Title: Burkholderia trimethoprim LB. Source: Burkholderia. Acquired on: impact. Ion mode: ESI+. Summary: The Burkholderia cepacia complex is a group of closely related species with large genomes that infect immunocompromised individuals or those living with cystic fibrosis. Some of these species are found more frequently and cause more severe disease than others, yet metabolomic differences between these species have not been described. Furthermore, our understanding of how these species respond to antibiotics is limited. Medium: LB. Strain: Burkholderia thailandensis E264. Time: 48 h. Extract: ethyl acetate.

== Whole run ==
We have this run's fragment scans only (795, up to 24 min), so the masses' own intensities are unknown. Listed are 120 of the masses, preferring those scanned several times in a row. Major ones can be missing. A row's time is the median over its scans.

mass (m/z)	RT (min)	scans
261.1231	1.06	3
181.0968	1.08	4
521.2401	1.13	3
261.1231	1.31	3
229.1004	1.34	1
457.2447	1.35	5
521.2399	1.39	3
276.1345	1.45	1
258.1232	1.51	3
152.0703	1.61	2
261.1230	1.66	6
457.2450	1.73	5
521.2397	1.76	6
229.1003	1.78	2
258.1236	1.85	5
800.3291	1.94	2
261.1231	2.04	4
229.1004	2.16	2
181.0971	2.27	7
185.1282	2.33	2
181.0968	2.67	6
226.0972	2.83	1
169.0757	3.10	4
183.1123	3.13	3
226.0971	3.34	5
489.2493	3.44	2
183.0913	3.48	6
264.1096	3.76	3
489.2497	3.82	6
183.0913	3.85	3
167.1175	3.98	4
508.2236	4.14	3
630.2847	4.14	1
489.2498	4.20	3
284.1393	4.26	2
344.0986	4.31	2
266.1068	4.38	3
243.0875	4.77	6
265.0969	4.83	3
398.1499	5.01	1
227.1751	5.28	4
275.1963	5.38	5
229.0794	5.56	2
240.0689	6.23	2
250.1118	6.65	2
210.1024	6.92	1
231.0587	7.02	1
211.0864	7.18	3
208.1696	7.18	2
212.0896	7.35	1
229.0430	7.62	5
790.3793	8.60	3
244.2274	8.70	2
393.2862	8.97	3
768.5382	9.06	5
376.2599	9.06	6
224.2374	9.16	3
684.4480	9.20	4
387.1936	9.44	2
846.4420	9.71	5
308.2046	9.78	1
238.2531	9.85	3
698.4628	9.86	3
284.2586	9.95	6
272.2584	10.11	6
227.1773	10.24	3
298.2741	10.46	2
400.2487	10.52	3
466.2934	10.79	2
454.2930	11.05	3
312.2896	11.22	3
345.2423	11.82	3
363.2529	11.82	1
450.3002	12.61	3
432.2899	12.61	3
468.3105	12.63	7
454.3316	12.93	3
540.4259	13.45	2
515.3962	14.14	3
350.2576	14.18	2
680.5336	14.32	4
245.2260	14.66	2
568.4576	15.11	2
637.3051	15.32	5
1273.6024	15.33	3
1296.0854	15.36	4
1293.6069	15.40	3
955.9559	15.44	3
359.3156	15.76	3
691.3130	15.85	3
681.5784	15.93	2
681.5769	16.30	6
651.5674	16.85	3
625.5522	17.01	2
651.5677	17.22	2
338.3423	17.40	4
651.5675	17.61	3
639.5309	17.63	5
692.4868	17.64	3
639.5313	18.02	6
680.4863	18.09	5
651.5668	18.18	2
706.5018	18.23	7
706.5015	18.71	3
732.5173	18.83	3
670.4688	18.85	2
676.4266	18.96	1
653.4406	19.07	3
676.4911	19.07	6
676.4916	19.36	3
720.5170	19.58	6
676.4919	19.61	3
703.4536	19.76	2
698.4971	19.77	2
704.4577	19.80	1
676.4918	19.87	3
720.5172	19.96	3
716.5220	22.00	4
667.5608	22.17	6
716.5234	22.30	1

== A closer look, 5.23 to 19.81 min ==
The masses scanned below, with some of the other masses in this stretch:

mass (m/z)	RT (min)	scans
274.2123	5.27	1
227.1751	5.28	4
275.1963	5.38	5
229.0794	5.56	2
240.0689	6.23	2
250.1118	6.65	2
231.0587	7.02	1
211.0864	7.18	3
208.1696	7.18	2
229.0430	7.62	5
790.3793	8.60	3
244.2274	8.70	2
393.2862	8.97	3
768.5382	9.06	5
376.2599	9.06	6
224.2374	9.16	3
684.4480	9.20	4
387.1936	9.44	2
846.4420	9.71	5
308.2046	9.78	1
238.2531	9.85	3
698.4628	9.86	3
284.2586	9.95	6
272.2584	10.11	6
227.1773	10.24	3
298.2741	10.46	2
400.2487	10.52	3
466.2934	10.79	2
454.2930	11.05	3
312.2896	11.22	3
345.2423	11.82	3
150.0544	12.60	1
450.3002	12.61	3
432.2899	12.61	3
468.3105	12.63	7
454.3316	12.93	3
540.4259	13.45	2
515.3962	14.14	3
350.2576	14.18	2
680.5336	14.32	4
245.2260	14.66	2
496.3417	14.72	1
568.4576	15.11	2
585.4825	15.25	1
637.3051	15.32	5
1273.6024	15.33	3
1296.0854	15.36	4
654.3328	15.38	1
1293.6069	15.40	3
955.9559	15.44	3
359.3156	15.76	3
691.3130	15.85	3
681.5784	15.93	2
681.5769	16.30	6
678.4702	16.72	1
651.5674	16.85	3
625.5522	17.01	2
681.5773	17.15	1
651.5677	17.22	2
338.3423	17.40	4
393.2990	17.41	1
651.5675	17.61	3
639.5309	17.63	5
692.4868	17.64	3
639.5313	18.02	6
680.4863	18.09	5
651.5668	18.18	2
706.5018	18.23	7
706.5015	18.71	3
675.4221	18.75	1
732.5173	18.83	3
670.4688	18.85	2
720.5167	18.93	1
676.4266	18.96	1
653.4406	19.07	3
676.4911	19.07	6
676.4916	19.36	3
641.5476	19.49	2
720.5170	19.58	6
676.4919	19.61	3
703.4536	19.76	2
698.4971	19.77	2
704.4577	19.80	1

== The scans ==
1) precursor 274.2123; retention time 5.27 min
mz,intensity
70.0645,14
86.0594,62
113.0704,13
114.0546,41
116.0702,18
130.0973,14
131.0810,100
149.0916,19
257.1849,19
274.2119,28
The ion is C13H28N3O3+. (p = 0.99).
Annotated peaks: 274.2119 = precursor | 257.1849 = C13H25N2O3+ | 149.0916 = C5H13N2O3+ | 131.0810 = C5H11N2O2+ | 130.0973 = C5H12N3O+ | 116.0702 = C5H10NO2+ | 114.0546 = C5H8NO2+ | 113.0704 = C5H9N2O+ | 86.0594 = C4H8NO+ | 70.0645 = C4H8N+

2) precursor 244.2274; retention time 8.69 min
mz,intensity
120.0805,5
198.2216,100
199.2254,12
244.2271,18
Ion C14H30NO2+, likely [M+H]+ of C14H29NO2; structure open. (p = 0.95).
Annotated peaks: 244.2271 = precursor | 198.2216 = C13H28N+

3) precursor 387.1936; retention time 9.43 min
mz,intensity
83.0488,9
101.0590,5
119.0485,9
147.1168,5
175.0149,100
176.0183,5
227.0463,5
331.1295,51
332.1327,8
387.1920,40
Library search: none. No confident formula. Precursor loses C4H8 to 331.1295. By mass alone: 83.0488 C5H7O+.

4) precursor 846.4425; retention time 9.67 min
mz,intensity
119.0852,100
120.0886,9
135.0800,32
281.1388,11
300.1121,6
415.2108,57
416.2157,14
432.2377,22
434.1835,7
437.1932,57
Best ion formula, uncertain: C48H64NO12+. Another ion of the same compound would help confirm this. (p = 0.77).
Annotated peaks: 437.1932 = C26H29O6+ | 432.2377 = C24H34NO6+ | 415.2108 = C24H31O6+ | 281.1388 = C15H21O5+ | 135.0800 = C9H11O+ | 119.0852 = C9H11+

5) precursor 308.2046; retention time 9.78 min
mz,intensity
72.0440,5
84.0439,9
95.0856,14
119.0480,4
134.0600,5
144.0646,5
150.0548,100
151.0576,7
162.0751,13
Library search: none. No confident formula. By mass alone: 95.0856 C7H11+, 84.0439 C4H6NO+, 72.0440 C3H6NO+.

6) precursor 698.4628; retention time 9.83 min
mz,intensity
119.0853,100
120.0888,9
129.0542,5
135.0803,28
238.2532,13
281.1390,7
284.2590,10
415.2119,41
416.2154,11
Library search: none. No confident formula. By mass alone: 135.0803 C9H11O+, 119.0853 C9H11+.

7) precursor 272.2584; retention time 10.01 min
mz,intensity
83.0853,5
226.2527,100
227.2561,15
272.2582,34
Tentatively 2-aminohexadecanoic acid, CCCCCCCCCCCCCCC(N)C(=O)O or a related isomer (C16H33NO2, [M+H]+). (p = 0.53). Likely class: Carboxylic acids and derivatives.
Annotated peaks: 272.2582 = precursor | 226.2527 = C15H32N+ | 83.0853 = C6H11+

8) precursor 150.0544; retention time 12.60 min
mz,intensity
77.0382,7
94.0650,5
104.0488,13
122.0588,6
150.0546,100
The ion is C8H8NO2+. (p = 1.00).
Annotated peaks: 150.0546 = precursor | 122.0588 = C7H8NO+ | 104.0488 = C7H6N+ | 94.0650 = C6H8N+ | 77.0382 = C6H5+

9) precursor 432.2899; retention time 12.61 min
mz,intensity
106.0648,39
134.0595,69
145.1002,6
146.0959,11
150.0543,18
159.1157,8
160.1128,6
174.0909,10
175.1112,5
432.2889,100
Precursor ion composition C29H38NO2+; no structure assigned.
Annotated peaks: 432.2889 = precursor | 175.1112 = C12H15O+ | 174.0909 = C11H12NO+ | 159.1157 = C12H15+ | 150.0543 = C8H8NO2+ | 146.0959 = C10H12N+ | 145.1002 = C11H13+ | 134.0595 = C8H8NO+ | 106.0648 = C7H8N+

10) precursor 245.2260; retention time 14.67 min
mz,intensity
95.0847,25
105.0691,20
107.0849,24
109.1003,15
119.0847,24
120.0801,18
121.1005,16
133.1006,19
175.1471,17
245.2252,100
Level 4: C18H29+.
Annotated peaks: 245.2252 = precursor | 175.1471 = C13H19+ | 133.1006 = C10H13+ | 121.1005 = C9H13+ | 119.0847 = C9H11+ | 109.1003 = C8H13+ | 107.0849 = C8H11+ | 105.0691 = C8H9+ | 95.0847 = C7H11+

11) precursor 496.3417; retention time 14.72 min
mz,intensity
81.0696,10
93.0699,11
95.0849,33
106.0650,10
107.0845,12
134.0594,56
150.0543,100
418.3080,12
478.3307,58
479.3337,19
Best ion formula, uncertain: C31H46NO4+. (p = 0.69).
Annotated peaks: 478.3307 = C31H44NO3+ | 418.3080 = C29H40NO+ | 150.0543 = C8H8NO2+ | 134.0594 = C8H8NO+ | 107.0845 = C8H11+ | 106.0650 = C7H8N+ | 95.0849 = C7H11+ | 93.0699 = C7H9+ | 81.0696 = C6H9+

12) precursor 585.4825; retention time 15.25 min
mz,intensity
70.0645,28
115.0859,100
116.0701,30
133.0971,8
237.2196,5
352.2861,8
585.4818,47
Best ion formula, uncertain: C33H65N2O6+. (p = 0.73). Likely class: Carboxylic acids and derivatives.
Annotated peaks: 585.4818 = precursor | 237.2196 = C16H29O+ | 133.0971 = C5H13N2O2+ | 116.0701 = C5H10NO2+ | 115.0859 = C5H11N2O+ | 70.0645 = C4H8N+

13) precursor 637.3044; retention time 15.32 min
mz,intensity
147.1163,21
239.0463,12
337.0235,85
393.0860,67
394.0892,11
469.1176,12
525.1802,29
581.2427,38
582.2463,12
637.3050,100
Best ion formula, uncertain: C33H51O8P2+. (p = 0.58).
Annotated peaks: 637.3050 = precursor | 581.2427 = C29H43O8P2+ | 525.1802 = C25H35O8P2+ | 469.1176 = C21H27O8P2+ | 393.0860 = C15H23O8P2+ | 239.0463 = C11H12O4P+ | 147.1163 = C11H15+
Ranked candidates for C33H50O8P2 [M+H]+: 0.47 CC(C)(C)c1ccc(OP2(=O)OCC3(CO2)COP(=O)(Oc2ccc(C(C)(C)C)cc2C(C)(C)C)OC3)c(C(C)(C)C)c1 | 0.53 something else

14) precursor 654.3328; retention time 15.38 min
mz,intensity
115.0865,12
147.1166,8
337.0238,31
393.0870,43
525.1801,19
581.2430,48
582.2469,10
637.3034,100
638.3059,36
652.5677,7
Best ion formula, uncertain: C33H54NO8P2+. This scan alone may not settle the call. (p = 0.73).
Annotated peaks: 637.3034 = C33H51O8P2+ | 581.2430 = C29H43O8P2+ | 525.1801 = C25H35O8P2+ | 393.0870 = C18H21NO5P2+• | 147.1166 = C11H15+

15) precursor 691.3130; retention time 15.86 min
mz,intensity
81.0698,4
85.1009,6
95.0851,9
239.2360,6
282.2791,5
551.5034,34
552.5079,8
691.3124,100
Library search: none. No confident formula. By mass alone: 95.0851 C7H11+, 85.1009 C6H13+, 81.0698 C6H9+.

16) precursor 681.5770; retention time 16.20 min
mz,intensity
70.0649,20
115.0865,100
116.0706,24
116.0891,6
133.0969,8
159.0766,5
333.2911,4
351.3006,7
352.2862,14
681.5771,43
Tentatively CCCCCCCCCCCCCC(CC(=O)NC(CCCN)C(=O)O)OC(=O)CC(O)CCCCCCCC1CC1CCCCCC or a related isomer (C40H76N2O6, [M+H]+). (p = 0.53).
Annotated peaks: 681.5771 = precursor | 352.2862 = C24H36N2+• | 351.3006 = C21H39N2O2+ | 159.0766 = C6H11N2O3+ | 133.0969 = C5H13N2O2+ | 116.0706 = C5H10NO2+ | 115.0865 = C5H11N2O+ | 70.0649 = C4H8N+

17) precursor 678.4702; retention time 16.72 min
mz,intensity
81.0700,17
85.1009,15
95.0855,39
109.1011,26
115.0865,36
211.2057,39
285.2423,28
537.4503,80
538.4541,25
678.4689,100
Tentatively CCCCCCCCCCCCCC(=O)NCCOP(=O)(O)OCC(COC(=O)CCCCCCC)OC(=O)CCCCCCC or a related isomer (C35H68NO9P, [M+H]+). (p = 0.51).
Annotated peaks: 678.4689 = precursor | 537.4503 = C33H61O5+ | 285.2423 = C17H33O3+ | 211.2057 = C14H27O+ | 109.1011 = C8H13+ | 95.0855 = C7H11+ | 85.1009 = C6H13+ | 81.0700 = C6H9+

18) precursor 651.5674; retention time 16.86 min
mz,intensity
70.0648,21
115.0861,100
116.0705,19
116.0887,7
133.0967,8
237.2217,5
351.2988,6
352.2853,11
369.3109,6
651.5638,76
Tentatively CCCCCCCCC=CCCCCCCCCCCCC(=O)OC(CCCCC)CCCCCC(=O)NC(CCCN)C(=O)O or a related isomer (C39H74N2O5, [M+H]+). (p = 0.52).
Annotated peaks: 651.5638 = precursor | 369.3109 = C21H41N2O3+ | 352.2853 = C24H36N2+• | 351.2988 = C21H39N2O2+ | 133.0967 = C5H13N2O2+ | 116.0705 = C5H10NO2+ | 115.0861 = C5H11N2O+ | 70.0648 = C4H8N+

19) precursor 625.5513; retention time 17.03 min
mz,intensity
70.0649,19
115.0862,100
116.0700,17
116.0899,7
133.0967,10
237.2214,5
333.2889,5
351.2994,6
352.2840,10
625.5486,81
Ion C37H73N2O5+, likely [M+H]+ of C37H72N2O5; structure open. (p = 0.98). Likely class: Carboxylic acids and derivatives.
Annotated peaks: 625.5486 = precursor | 352.2840 = C21H38NO3+ | 351.2994 = C21H39N2O2+ | 333.2889 = C21H37N2O+ | 237.2214 = C16H29O+ | 133.0967 = C5H13N2O2+ | 116.0700 = C5H10NO2+ | 115.0862 = C5H11N2O+ | 70.0649 = C4H8N+
Ranked candidates for C37H72N2O5 [M+H]+: 0.20 CCCCCCCCCCCCCCCC(=O)OC(CCCCCCCCCCCCC)CC(=O)NC(CCCN)C(=O)O | 0.05 CCCCCCCCCCCCCCCC(=O)OC(CCCCCCCC)CCCCCCC(=O)NC(CCCN)C(=O)O | 0.75 something else

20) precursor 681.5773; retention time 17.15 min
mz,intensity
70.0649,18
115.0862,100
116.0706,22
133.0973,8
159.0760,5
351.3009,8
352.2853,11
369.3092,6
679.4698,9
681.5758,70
Tentatively CCCCCCCCCCCCCC(CC(=O)NC(CCCN)C(=O)O)OC(=O)CC(O)CCCCCCCC1CC1CCCCCC or a related isomer (C40H76N2O6, [M+H]+). (p = 0.53).
Annotated peaks: 681.5758 = precursor | 369.3092 = C21H41N2O3+ | 352.2853 = C24H36N2+• | 351.3009 = C21H39N2O2+ | 159.0760 = C6H11N2O3+ | 133.0973 = C5H13N2O2+ | 116.0706 = C5H10NO2+ | 115.0862 = C5H11N2O+ | 70.0649 = C4H8N+

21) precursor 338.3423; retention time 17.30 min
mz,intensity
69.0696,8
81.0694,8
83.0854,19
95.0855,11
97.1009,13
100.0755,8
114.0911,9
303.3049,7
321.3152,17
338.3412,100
Ion C22H44NO+, likely [M+H]+ of C22H43NO; structure open. (p = 0.96).
Annotated peaks: 338.3412 = precursor | 321.3152 = C22H41O+ | 303.3049 = C22H39+ | 114.0911 = C6H12NO+ | 100.0755 = C5H10NO+ | 97.1009 = C7H13+ | 95.0855 = C7H11+ | 83.0854 = C6H11+ | 81.0694 = C6H9+ | 69.0696 = C5H9+

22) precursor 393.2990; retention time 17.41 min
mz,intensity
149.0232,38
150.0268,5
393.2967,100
Ion C22H42NaO4+, likely [M+Na]+ of C22H42O4; structure open.

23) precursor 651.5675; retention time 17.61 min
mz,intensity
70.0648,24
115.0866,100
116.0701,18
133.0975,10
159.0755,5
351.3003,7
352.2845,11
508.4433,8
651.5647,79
Tentatively CCCCCCCCC=CCCCCCCCCCCCC(=O)OC(CCCCC)CCCCCC(=O)NC(CCCN)C(=O)O or a related isomer (C39H74N2O5, [M+H]+). (p = 0.52).
Annotated peaks: 651.5647 = precursor | 352.2845 = C21H38NO3+ | 351.3003 = C21H39N2O2+ | 159.0755 = C6H11N2O3+ | 133.0975 = C5H13N2O2+ | 116.0701 = C5H10NO2+ | 115.0866 = C5H11N2O+ | 70.0648 = C4H8N+

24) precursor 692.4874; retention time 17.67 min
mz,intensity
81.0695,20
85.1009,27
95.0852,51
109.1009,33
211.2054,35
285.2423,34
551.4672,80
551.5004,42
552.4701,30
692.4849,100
Tentatively CCCCCCCCCCCCCC(=O)NCCOP(=O)(O)OCC(COC(=O)CCCCCCCCCCCC)OC(=O)CCC or a related isomer (C36H70NO9P, [M+H]+). (p = 0.52).
Annotated peaks: 692.4849 = precursor | 551.5004 = C35H67O4+ | 551.4672 = C34H63O5+ | 285.2423 = C17H33O3+ | 211.2054 = C14H27O+ | 109.1009 = C8H13+ | 95.0852 = C7H11+ | 85.1009 = C6H13+ | 81.0695 = C6H9+

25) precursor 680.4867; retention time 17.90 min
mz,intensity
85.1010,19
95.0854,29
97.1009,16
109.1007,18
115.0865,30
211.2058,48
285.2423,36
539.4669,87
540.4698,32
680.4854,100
Tentatively the lipid PE 30:0;O (C35H70NO9P, [M+H]+). (p = 0.93).
Annotated peaks: 680.4854 = precursor | 539.4669 = C33H63O5+ | 285.2423 = C17H33O3+ | 211.2058 = C14H27O+ | 109.1007 = C8H13+ | 97.1009 = C7H13+ | 95.0854 = C7H11+ | 85.1010 = C6H13+

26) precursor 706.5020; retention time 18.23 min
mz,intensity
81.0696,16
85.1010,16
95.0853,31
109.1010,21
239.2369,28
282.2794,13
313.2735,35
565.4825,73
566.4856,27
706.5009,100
Tentatively CCCCCCCCCCCCCCCC(=O)NCCOP(=O)(O)OCC(COC(=O)CCCCC)OC(=O)CCCCCCCCC or a related isomer (C37H72NO9P, [M+H]+). (p = 0.52).
Annotated peaks: 706.5009 = precursor | 565.4825 = C35H65O5+ | 313.2735 = C19H37O3+ | 282.2794 = C18H36NO+ | 239.2369 = C16H31O+ | 109.1010 = C8H13+ | 95.0853 = C7H11+ | 85.1010 = C6H13+ | 81.0696 = C6H9+

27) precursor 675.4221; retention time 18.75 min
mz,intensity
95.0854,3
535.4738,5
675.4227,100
Best ion formula, uncertain: C40H60NaO7+. Another ion of the same compound would help confirm this.

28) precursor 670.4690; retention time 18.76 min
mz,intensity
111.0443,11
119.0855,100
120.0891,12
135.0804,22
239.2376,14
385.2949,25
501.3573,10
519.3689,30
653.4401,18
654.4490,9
Best ion formula, uncertain: C40H64NO7+. (p = 0.70).
Annotated peaks: 653.4401 = C40H61O7+ | 501.3573 = C31H49O5+ | 385.2949 = C22H41O5+ | 135.0804 = C9H11O+ | 119.0855 = C9H11+ | 111.0443 = C6H7O2+

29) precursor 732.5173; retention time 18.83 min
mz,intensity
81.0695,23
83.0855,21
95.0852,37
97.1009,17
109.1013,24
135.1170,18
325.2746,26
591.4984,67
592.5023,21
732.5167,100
Ion C39H75NO9P+, likely [M+H]+ of C39H74NO9P; structure open. (p = 0.93).
Annotated peaks: 732.5167 = precursor | 591.4984 = C37H67O5+ | 325.2746 = C23H35N+• | 135.1170 = C10H15+ | 109.1013 = C8H13+ | 97.1009 = C7H13+ | 95.0852 = C7H11+ | 83.0855 = C6H11+ | 81.0695 = C6H9+

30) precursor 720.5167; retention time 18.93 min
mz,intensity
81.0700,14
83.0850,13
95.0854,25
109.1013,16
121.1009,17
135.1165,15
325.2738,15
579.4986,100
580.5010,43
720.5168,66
Best ion formula, uncertain: C38H75NO9P+. (p = 0.89).
Annotated peaks: 720.5168 = precursor | 579.4986 = C36H67O5+ | 325.2738 = C20H37O3+ | 135.1165 = C10H15+ | 121.1009 = C9H13+ | 109.1013 = C8H13+ | 95.0854 = C7H11+ | 83.0850 = C6H11+ | 81.0700 = C6H9+

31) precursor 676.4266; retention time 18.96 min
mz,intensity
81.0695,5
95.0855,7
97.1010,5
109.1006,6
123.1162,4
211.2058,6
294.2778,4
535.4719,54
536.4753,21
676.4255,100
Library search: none. No confident formula. By mass alone: 123.1162 C9H15+, 109.1006 C8H13+, 97.1010 C7H13+, 95.0855 C7H11+, 81.0695 C6H9+.

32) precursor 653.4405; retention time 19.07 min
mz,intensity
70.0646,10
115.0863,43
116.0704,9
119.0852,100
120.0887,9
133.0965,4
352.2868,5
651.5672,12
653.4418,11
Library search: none. No confident formula. By mass alone: 119.0852 C9H11+, 116.0704 C5H10NO2+, 115.0863 C5H11N2O+, 70.0646 C4H8N+.

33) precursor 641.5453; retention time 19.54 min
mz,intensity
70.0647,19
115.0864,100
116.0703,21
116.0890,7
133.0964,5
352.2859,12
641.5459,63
Ion C37H73N2O6+, likely [M+H]+ of C37H72N2O6; structure open. (p = 0.84).
Annotated peaks: 641.5459 = precursor | 352.2859 = C24H36N2+• | 133.0964 = C5H13N2O2+ | 116.0703 = C5H10NO2+ | 115.0864 = C5H11N2O+ | 70.0647 = C4H8N+

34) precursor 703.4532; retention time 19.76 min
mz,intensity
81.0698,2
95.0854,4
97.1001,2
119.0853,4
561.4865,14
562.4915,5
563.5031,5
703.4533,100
Best ion formula, uncertain: C42H64NaO7+. Another ion of the same compound would help confirm this.

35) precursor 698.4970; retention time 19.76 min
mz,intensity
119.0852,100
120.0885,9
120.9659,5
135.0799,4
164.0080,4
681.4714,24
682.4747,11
Ion C42H68NO7+, likely [M+NH4]+ of C42H64O7; structure open. (p = 0.72).
Annotated peaks: 681.4714 = C42H65O7+ | 135.0799 = C9H11O+ | 119.0852 = C9H11+
Ranked candidates for C42H64O7 [M+NH4]+: 0.33 CCCCCCCCCCCCCCCCCC(=O)OCC(O)C1OC(c2ccc(C)c(C)c2)OC2COC(c3ccc(C)c(C)c3)OC21 | 0.67 something else

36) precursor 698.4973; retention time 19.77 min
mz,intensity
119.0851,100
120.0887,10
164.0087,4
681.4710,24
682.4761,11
Ion C42H68NO7+, likely [M+NH4]+ of C42H64O7; structure open. (p = 0.72).
Annotated peaks: 681.4710 = C42H65O7+ | 119.0851 = C9H11+
Ranked candidates for C42H64O7 [M+NH4]+: 0.33 CCCCCCCCCCCCCCCCCC(=O)OCC(O)C1OC(c2ccc(C)c(C)c2)OC2COC(c3ccc(C)c(C)c3)OC21 | 0.67 something else

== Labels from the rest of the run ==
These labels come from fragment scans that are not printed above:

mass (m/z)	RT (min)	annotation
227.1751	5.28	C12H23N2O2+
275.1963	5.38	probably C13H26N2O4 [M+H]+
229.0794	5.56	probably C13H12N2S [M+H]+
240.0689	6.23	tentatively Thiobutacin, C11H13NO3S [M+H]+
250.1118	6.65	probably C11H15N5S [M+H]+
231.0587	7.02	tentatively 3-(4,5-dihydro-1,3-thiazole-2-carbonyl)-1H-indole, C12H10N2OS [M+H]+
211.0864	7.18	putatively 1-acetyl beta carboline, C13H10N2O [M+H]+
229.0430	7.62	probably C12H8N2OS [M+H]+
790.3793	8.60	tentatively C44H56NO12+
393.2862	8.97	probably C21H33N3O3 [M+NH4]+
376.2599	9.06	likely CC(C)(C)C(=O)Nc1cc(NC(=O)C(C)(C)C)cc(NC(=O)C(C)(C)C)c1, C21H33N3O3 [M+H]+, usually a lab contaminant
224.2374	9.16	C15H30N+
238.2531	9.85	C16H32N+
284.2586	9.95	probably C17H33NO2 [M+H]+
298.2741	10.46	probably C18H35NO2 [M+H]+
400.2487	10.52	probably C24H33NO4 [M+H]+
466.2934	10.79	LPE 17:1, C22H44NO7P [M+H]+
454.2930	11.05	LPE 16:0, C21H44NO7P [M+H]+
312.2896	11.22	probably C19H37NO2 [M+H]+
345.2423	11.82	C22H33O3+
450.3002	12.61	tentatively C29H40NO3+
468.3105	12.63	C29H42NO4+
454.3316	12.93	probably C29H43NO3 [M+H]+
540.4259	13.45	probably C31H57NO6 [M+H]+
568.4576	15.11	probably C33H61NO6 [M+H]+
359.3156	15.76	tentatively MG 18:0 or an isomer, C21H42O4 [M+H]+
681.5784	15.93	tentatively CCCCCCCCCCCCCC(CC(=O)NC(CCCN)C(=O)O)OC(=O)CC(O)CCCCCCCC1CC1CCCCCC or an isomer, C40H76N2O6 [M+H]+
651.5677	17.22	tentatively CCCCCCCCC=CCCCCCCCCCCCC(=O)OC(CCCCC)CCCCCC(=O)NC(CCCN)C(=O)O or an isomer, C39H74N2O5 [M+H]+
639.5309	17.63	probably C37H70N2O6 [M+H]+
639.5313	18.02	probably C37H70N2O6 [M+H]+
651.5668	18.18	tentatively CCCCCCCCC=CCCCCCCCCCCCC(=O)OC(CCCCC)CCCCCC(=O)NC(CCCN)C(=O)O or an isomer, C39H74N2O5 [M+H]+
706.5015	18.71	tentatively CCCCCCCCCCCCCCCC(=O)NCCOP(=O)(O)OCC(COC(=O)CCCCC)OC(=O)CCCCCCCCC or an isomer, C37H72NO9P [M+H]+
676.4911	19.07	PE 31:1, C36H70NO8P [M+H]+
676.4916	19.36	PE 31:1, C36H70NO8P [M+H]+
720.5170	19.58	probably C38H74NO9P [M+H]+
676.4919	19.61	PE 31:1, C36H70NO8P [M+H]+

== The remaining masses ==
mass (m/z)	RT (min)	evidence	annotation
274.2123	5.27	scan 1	C13H28N3O3+
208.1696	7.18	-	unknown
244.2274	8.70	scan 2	probably C14H29NO2 [M+H]+
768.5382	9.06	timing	probably [2M+NH4]+ of the molecule that gives 376.2599 (C21H33N3O3), usually a lab contaminant
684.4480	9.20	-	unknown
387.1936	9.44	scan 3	unknown
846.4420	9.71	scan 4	tentatively C48H64NO12+
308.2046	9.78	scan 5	unknown
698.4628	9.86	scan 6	unknown
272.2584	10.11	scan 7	tentatively 2-aminohexadecanoic acid or an isomer, C16H33NO2 [M+H]+
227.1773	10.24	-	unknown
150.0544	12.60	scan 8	C8H8NO2+
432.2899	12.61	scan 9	C29H38NO2+
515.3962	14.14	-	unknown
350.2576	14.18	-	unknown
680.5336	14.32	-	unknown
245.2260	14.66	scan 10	C18H29+
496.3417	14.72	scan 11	tentatively C31H46NO4+
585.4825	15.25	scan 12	tentatively C33H65N2O6+
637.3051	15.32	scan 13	tentatively C33H51O8P2+
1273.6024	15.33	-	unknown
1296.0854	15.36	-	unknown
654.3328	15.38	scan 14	tentatively C33H54NO8P2+
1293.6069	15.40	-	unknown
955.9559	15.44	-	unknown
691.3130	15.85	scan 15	unknown
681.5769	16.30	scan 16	tentatively CCCCCCCCCCCCCC(CC(=O)NC(CCCN)C(=O)O)OC(=O)CC(O)CCCCCCCC1CC1CCCCCC or an isomer, C40H76N2O6 [M+H]+
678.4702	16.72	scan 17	tentatively CCCCCCCCCCCCCC(=O)NCCOP(=O)(O)OCC(COC(=O)CCCCCCC)OC(=O)CCCCCCC or an isomer, C35H68NO9P [M+H]+
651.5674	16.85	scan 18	tentatively CCCCCCCCC=CCCCCCCCCCCCC(=O)OC(CCCCC)CCCCCC(=O)NC(CCCN)C(=O)O or an isomer, C39H74N2O5 [M+H]+
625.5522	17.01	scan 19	probably C37H72N2O5 [M+H]+
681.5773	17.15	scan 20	tentatively CCCCCCCCCCCCCC(CC(=O)NC(CCCN)C(=O)O)OC(=O)CC(O)CCCCCCCC1CC1CCCCCC or an isomer, C40H76N2O6 [M+H]+
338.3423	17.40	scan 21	probably C22H43NO [M+H]+
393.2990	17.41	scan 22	probably C22H42O4 [M+Na]+
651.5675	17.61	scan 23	tentatively CCCCCCCCC=CCCCCCCCCCCCC(=O)OC(CCCCC)CCCCCC(=O)NC(CCCN)C(=O)O or an isomer, C39H74N2O5 [M+H]+
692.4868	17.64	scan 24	tentatively CCCCCCCCCCCCCC(=O)NCCOP(=O)(O)OCC(COC(=O)CCCCCCCCCCCC)OC(=O)CCC or an isomer, C36H70NO9P [M+H]+
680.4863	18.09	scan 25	tentatively PE 30:0;O, C35H70NO9P [M+H]+
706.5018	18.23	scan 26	tentatively CCCCCCCCCCCCCCCC(=O)NCCOP(=O)(O)OCC(COC(=O)CCCCC)OC(=O)CCCCCCCCC or an isomer, C37H72NO9P [M+H]+
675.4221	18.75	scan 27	tentatively C40H60NaO7+
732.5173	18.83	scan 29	probably C39H74NO9P [M+H]+
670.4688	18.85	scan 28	tentatively C40H64NO7+
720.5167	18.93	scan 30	tentatively C38H75NO9P+
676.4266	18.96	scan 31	unknown
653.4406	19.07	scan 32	unknown
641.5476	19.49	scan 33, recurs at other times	probably C37H72N2O6 [M+H]+ (perhaps background, or a peak's tail)
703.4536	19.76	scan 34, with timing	probably [M+Na]+ of the molecule that gives 698.4971 (C42H64O7)
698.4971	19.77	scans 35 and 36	probably C42H64O7 [M+NH4]+
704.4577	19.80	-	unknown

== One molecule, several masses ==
- At 9.06 min, 2 masses probably come from one molecule, likely CC(C)(C)C(=O)Nc1cc(NC(=O)C(C)(C)C)cc(NC(=O)C(C)(C)C)c1 (C21H33N3O3), usually a lab contaminant: 376.2599 [M+H]+ and 768.5382 [2M+NH4]+.
- At 19.77 min, 2 masses probably come from one molecule, C42H64O7: 698.4971 [M+NH4]+ and 703.4536 [M+Na]+.